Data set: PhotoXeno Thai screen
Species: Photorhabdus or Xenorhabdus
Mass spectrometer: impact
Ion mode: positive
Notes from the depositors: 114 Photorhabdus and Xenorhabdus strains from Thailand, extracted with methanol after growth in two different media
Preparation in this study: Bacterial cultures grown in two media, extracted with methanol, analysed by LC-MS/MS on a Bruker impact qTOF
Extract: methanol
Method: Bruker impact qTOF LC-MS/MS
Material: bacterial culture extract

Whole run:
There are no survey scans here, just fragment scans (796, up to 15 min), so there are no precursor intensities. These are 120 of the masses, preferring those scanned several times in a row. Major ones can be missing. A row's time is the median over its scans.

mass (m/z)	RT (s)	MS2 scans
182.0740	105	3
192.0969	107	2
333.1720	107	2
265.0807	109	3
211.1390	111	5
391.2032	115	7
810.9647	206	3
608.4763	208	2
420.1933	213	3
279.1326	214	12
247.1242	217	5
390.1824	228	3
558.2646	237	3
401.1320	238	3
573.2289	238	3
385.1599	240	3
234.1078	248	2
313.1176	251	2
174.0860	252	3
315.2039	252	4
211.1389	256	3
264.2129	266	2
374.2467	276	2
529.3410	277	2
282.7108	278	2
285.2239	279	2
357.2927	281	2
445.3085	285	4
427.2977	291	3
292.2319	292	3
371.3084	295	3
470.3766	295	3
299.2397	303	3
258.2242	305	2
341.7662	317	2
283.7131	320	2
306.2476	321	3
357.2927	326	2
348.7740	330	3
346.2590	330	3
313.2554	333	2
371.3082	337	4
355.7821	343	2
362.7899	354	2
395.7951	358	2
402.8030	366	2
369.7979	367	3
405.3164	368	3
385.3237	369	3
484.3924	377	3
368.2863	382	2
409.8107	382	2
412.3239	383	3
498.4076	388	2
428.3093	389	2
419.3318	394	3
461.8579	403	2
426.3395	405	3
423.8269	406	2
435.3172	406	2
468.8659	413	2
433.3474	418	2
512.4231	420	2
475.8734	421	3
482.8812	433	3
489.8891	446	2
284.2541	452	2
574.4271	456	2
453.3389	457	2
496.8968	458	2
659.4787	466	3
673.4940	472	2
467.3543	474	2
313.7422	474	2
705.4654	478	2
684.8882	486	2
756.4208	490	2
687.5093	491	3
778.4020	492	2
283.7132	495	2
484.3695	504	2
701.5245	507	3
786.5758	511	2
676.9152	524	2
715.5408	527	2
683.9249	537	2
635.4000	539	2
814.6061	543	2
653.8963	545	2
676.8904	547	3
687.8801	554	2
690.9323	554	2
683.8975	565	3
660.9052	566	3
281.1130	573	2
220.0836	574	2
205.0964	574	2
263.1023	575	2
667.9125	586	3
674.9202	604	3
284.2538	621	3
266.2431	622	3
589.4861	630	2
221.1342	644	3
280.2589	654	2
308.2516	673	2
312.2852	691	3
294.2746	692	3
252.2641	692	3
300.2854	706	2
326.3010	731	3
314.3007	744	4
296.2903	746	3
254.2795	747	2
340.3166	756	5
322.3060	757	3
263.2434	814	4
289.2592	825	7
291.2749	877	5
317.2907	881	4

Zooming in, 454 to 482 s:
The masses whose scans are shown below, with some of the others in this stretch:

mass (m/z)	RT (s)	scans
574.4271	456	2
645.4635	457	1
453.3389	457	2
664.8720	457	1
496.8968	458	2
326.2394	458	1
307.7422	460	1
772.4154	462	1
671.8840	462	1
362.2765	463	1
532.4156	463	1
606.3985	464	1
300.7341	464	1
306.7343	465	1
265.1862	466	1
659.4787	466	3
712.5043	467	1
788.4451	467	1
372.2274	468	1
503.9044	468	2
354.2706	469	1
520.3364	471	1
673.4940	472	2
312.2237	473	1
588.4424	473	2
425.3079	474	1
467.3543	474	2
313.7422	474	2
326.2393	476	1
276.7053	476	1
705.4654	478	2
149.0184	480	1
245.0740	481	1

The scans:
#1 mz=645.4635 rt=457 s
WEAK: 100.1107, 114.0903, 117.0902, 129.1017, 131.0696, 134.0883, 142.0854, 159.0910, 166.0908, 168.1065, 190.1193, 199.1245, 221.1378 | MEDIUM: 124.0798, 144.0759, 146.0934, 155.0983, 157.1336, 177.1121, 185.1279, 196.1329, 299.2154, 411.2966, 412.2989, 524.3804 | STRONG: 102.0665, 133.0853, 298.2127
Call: Ion C35H61N6O5+, likely [M+H]+ of C35H60N6O5; structure open. Confidence 0.78.
Peak assignments: 196.1329 C11H18NO2+ | 185.1279 C9H17N2O2+ | 159.0910 C10H11N2+ | 157.1336 C8H17N2O+ | 144.0759 C5H10N3O2+ | 142.0854 C7H12NO2+ | 131.0696 C6H11O3+ | 117.0902 C6H13O2+ | 102.0665 C3H8N3O+
Chance of each structure for C35H60N6O5 [M+H]+: CNC(C)C(=O)NC(C(=O)N(C)C(C(=O)N(C)C(C(=O)N(C)C(C(=O)NCCc1ccccc1)C(C)C)C(C)C)C(C)C)C(C)C (in silico) (14%) | not listed (86%)

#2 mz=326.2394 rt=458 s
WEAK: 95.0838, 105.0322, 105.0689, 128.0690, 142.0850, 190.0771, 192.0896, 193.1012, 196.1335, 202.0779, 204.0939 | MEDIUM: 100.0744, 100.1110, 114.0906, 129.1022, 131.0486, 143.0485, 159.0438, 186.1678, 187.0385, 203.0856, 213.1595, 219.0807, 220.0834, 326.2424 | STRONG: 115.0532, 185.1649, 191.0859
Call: Ion formula C17H32N3O3+; adduct and structure open. Possibly formed in the source. Confidence 0.91.
Peak assignments: 326.2424 precursor | 213.1595 C11H21N2O2+ loss of C6H11NO | 196.1335 C11H18NO2+ loss of C6H14N2O | 185.1649 C10H21N2O+ loss of C7H11NO2 | 159.0438 C10H7O2+ | 143.0485 C10H7O+ | 142.0850 C7H12NO2+ loss of C10H20N2O | 131.0486 C9H7O+ | 128.0690 C6H10NO2+ loss of C11H22N2O | 115.0532 C9H7+ | 114.0906 C6H12NO+ | 105.0689 C8H9+ | 105.0322 C7H5O+ | 100.1110 C6H14N+ | 100.0744 C5H10NO+ | 95.0838 C7H11+

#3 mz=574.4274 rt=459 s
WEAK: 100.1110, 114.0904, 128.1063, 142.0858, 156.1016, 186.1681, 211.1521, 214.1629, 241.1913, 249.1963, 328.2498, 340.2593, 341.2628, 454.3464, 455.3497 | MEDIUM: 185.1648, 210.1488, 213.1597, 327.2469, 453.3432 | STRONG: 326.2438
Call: Ion C32H56N5O4+, likely [M+H]+ of C32H55N5O4; structure open. Confidence 0.98.
Peak assignments: 213.1597 C11H21N2O2+ | 210.1488 C12H20NO2+ | 185.1648 C10H21N2O+ | 100.1110 C6H14N+
Chance of each structure for C32H55N5O4 [M+H]+: CNC(C(=O)NC(C(=O)N(C)C(C(=O)N(C)C(CC(C)C)C(=O)NCCc1ccccc1)C(C)C)C(C)C)C(C)C (in silico) (11%) | Rhabdopeptide 1, CNC(CC(C)C)C(=O)N(C)C(C(=O)NC(C(=O)N(C)C(C(=O)NCCc1ccccc1)C(C)C)C(C)C)C(C)C (10%) | CCC(C)C(C(=O)NCCc1ccccc1)N(C)C(=O)C(C(C)C)N(C)C(=O)C(NC(=O)C(NC)C(C)C)C(C)C (in silico) (4%) | CNC(CC(C)C)C(=O)NC(C(=O)N(C)C(C(=O)N(C)C(C(=O)NCCc1ccccc1)C(C)C)C(C)C)C(C)C (3%) | not listed (72%)

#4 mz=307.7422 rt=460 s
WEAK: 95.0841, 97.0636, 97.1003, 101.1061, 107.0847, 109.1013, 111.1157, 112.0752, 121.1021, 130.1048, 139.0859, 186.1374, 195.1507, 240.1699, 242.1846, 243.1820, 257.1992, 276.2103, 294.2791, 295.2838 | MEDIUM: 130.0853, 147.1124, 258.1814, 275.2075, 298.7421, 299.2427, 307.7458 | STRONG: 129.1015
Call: Small ions: 101.1061 C5H13N2+, 97.1003 C7H13+.

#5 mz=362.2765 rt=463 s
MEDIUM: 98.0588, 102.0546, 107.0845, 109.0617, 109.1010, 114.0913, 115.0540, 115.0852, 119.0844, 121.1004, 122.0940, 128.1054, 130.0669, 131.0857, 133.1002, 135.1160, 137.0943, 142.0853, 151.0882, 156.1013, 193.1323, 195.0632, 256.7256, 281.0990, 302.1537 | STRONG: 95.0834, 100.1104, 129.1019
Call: Small ions: 115.0852 C5H11N2O+, 109.1010 C8H13+, 102.0546 C4H8NO2+, 100.1104 C6H14N+. Ranked ion formulas (unconfirmed): C21H36N3O2+ 0.18.

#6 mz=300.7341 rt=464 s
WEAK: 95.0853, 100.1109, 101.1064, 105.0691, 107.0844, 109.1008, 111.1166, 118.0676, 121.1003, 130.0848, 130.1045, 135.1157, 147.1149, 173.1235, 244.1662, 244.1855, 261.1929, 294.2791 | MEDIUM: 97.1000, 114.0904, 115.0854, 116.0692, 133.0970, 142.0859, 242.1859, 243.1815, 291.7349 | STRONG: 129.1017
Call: Small ions: 100.1109 C6H14N+, 97.1000 C7H13+.

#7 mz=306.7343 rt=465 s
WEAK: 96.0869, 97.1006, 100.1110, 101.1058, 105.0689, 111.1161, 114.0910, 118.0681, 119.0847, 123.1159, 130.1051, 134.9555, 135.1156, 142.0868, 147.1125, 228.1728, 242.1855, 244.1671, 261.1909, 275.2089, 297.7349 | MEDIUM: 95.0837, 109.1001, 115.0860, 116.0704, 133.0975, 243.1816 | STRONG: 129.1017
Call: Small ions: 101.1058 C5H13N2+, 100.1110 C6H14N+, 97.1006 C7H13+.

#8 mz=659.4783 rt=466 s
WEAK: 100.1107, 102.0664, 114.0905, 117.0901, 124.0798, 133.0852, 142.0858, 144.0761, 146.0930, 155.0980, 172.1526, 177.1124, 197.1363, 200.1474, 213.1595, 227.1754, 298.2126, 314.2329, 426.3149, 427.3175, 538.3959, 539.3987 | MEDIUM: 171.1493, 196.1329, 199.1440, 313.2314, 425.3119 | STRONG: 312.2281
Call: Ion C36H63N6O5+, likely [M+H]+ of C36H62N6O5; structure open. Confidence 0.98. Class: Carboxylic acids and derivatives.
Peak assignments: 199.1440 C10H19N2O2+ | 196.1329 C11H18NO2+ | 171.1493 C9H19N2O+ | 142.0858 C7H12NO2+ | 102.0664 C3H8N3O+
Chance of each structure for C36H62N6O5 [M+H]+: CC(C)C(N)C(=O)NC(C(=O)N(C)C(C(=O)N(C)C(C(=O)N(C)C(C(=O)NCCc1ccccc1)C(C)C)C(C)C)C(C)C)C(C)C (in silico) (8%) | Rhabdopeptide L, CNC(C(=O)NC(C(=O)NC(C(=O)N(C)C(C(=O)N(C)C(C(=O)NCCc1ccccc1)C(C)C)C(C)C)C(C)C)C(C)C)C(C)C (5%) | not listed (87%)

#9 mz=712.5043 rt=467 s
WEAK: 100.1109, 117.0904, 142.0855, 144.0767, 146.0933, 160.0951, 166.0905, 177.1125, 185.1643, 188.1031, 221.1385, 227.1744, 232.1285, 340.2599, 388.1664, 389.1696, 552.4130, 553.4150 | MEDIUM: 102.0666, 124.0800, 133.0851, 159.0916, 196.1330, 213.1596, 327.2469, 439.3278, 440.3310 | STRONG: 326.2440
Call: Tentative composition C39H66N7O5+. Confidence 0.56.
Peak assignments: 227.1744 C12H23N2O2+ | 213.1596 C11H21N2O2+ | 196.1330 C11H18NO2+ | 188.1031 C7H14N3O3+ | 185.1643 C10H21N2O+ | 159.0916 C10H11N2+ | 144.0767 C5H10N3O2+ | 142.0855 C7H12NO2+ | 102.0666 C3H8N3O+ | 100.1109 C6H14N+

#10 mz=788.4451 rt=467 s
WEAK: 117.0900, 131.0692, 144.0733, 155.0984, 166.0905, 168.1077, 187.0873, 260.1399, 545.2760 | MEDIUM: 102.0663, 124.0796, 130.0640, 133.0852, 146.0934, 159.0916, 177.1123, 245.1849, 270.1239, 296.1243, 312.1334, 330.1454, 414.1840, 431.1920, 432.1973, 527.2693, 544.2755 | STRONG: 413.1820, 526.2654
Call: Tentative composition C39H62N7O10+. Confidence 0.63.
Peak assignments: 245.1849 C12H25N2O3+ | 187.0873 C11H11N2O+ | 159.0916 C10H11N2+ | 130.0640 C9H8N+ | 117.0900 C6H13O2+ | 102.0663 C3H8N3O+

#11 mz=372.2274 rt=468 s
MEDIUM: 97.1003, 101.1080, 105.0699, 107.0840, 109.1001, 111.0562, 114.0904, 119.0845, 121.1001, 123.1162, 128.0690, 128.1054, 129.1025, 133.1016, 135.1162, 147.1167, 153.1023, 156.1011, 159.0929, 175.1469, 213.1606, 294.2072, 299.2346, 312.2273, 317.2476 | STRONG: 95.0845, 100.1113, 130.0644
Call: Small ions: 111.0562 C5H7N2O+, 101.1080 C5H13N2+, 100.1113 C6H14N+, 97.1003 C7H13+. Ranked ion formulas (unconfirmed): C21H30N3O3+ 0.09.

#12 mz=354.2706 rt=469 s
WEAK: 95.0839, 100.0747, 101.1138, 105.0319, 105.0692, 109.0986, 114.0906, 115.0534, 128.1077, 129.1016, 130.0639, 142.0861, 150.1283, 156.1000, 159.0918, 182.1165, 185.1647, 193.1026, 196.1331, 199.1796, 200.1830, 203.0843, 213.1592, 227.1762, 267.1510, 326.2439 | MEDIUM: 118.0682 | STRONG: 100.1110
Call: Tentative composition C19H36N3O3+. Possibly formed in the source. Confidence 0.82.
Peak assignments: 326.2439 C17H32N3O3+ loss of C2H4 | 213.1592 C11H21N2O2+ loss of C8H15NO | 199.1796 C11H23N2O+ loss of C8H13NO2 | 196.1331 C11H18NO2+ loss of C8H18N2O | 159.0918 C10H11N2+ | 150.1283 C10H16N+ | 114.0906 C6H12NO+ | 100.1110 C6H14N+

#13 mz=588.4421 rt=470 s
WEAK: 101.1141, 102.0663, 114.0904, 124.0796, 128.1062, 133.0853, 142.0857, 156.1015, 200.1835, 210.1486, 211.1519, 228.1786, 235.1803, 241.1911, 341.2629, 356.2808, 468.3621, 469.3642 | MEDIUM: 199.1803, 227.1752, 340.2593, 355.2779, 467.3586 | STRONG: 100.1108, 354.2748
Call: Tentatively CNC(C(=O)N(C)C(CC(C)C)C(=O)N(C)C(C(=O)N(C)C(C(=O)NCCc1ccccc1)C(C)C)C(C)C)C(C)C or a related isomer (C33H57N5O4, [M+H]+). Confidence 0.51. Class: Carboxylic acids and derivatives.
Peak assignments: 227.1752 C12H23N2O2+ | 210.1486 C12H20NO2+ | 199.1803 C11H23N2O+ | 142.0857 C7H12NO2+ | 100.1108 C6H14N+

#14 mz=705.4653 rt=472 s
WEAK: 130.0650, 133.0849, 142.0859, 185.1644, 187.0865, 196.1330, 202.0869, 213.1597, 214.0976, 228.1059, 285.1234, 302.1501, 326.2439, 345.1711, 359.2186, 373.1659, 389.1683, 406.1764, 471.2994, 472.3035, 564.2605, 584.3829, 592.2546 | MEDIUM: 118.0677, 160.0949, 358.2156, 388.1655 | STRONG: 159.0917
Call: Ion C37H65N6O5S+, likely [M+H]+ of C37H64N6O5S; structure open. A better scan would help confirm this. Confidence 0.76.
Peak assignments: 406.1764 C20H28N3O4S+ | 213.1597 C11H21N2O2+ | 187.0865 C11H11N2O+ | 159.0917 C10H11N2+ | 118.0677 C5H12NS+

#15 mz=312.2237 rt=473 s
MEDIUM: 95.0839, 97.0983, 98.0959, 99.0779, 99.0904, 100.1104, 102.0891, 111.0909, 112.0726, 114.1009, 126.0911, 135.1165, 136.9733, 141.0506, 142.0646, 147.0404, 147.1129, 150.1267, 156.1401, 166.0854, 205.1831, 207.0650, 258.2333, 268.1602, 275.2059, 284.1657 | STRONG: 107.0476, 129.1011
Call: Small ions: 100.1104 C6H14N+, 99.0904 C5H11N2+, 98.0959 C6H12N+.

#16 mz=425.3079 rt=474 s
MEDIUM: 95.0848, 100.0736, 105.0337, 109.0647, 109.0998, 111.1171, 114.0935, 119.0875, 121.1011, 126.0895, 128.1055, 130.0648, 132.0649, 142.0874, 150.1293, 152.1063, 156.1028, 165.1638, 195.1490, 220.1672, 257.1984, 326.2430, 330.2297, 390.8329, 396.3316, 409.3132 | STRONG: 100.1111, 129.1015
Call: Small ions: 165.1638 C12H21+, 156.1028 C8H14NO2+, 121.1011 C9H13+, 111.1171 C8H15+, 100.1111 C6H14N+.

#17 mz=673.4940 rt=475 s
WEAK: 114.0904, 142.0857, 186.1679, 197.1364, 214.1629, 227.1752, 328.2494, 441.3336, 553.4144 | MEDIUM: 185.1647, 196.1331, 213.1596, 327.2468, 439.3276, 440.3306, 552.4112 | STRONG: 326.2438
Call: Ion C37H65N6O5+, likely [M+H]+ of C37H64N6O5; structure open. Confidence 0.98. Class: Carboxylic acids and derivatives.
Peak assignments: 213.1596 C11H21N2O2+ | 196.1331 C11H18NO2+ | 185.1647 C10H21N2O+ | 142.0857 C7H12NO2+
Chance of each structure for C37H64N6O5 [M+H]+: CNC(C(=O)NC(C(=O)N(C)C(C(=O)N(C)C(C(=O)N(C)C(C(=O)NCCc1ccccc1)C(C)C)C(C)C)C(C)C)C(C)C)C(C)C (50%) | not listed (50%)

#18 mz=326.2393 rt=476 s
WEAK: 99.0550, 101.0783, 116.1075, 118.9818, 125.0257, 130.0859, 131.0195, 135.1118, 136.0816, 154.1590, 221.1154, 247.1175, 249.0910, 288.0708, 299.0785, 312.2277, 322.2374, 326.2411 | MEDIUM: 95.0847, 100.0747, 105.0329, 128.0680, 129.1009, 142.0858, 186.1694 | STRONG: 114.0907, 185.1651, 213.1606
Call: Small ions: 154.1590 C10H20N+.

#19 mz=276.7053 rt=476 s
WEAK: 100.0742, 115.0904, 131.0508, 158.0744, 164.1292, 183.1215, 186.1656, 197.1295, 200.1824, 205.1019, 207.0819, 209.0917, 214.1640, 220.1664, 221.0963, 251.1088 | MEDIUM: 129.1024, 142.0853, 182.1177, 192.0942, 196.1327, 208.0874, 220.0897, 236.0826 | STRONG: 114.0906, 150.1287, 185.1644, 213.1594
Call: No confident match or formula.

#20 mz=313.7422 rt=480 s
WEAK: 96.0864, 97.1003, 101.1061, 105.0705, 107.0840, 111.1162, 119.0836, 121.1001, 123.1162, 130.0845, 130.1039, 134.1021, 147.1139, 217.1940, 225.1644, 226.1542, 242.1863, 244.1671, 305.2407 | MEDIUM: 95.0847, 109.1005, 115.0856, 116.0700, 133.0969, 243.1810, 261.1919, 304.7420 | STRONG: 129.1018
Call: Small ions: 101.1061 C5H13N2+.

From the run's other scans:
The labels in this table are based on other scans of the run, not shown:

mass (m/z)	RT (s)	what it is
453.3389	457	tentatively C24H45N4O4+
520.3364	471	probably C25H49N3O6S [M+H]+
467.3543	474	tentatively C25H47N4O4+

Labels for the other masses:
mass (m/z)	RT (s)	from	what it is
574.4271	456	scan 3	probably C32H55N5O4 [M+H]+
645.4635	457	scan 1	probably C35H60N6O5 [M+H]+
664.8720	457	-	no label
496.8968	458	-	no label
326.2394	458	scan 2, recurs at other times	probably C17H32N3O3+ (perhaps background, or a peak's tail)
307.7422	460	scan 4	no label
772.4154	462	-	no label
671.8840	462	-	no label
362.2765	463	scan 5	no label
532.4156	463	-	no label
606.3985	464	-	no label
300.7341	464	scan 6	no label
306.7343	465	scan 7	no label
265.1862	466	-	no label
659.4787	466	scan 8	probably C36H62N6O5 [M+H]+
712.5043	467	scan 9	tentatively C39H66N7O5+
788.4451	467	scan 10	tentatively C39H62N7O10+
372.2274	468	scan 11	no label
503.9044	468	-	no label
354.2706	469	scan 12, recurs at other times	tentatively C19H36N3O3+ (perhaps background, or a peak's tail)
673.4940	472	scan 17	probably C37H64N6O5 [M+H]+
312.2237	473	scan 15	no label
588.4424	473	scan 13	tentatively CNC(C(=O)N(C)C(CC(C)C)C(=O)N(C)C(C(=O)N(C)C(C(=O)NCCc1ccccc1)C(C)C)C(C)C)C(C)C or an isomer, C33H57N5O4 [M+H]+
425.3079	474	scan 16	no label
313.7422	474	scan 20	no label
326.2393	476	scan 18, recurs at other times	no label (perhaps background, or a peak's tail)
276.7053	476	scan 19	no label
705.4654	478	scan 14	probably C37H64N6O5S [M+H]+
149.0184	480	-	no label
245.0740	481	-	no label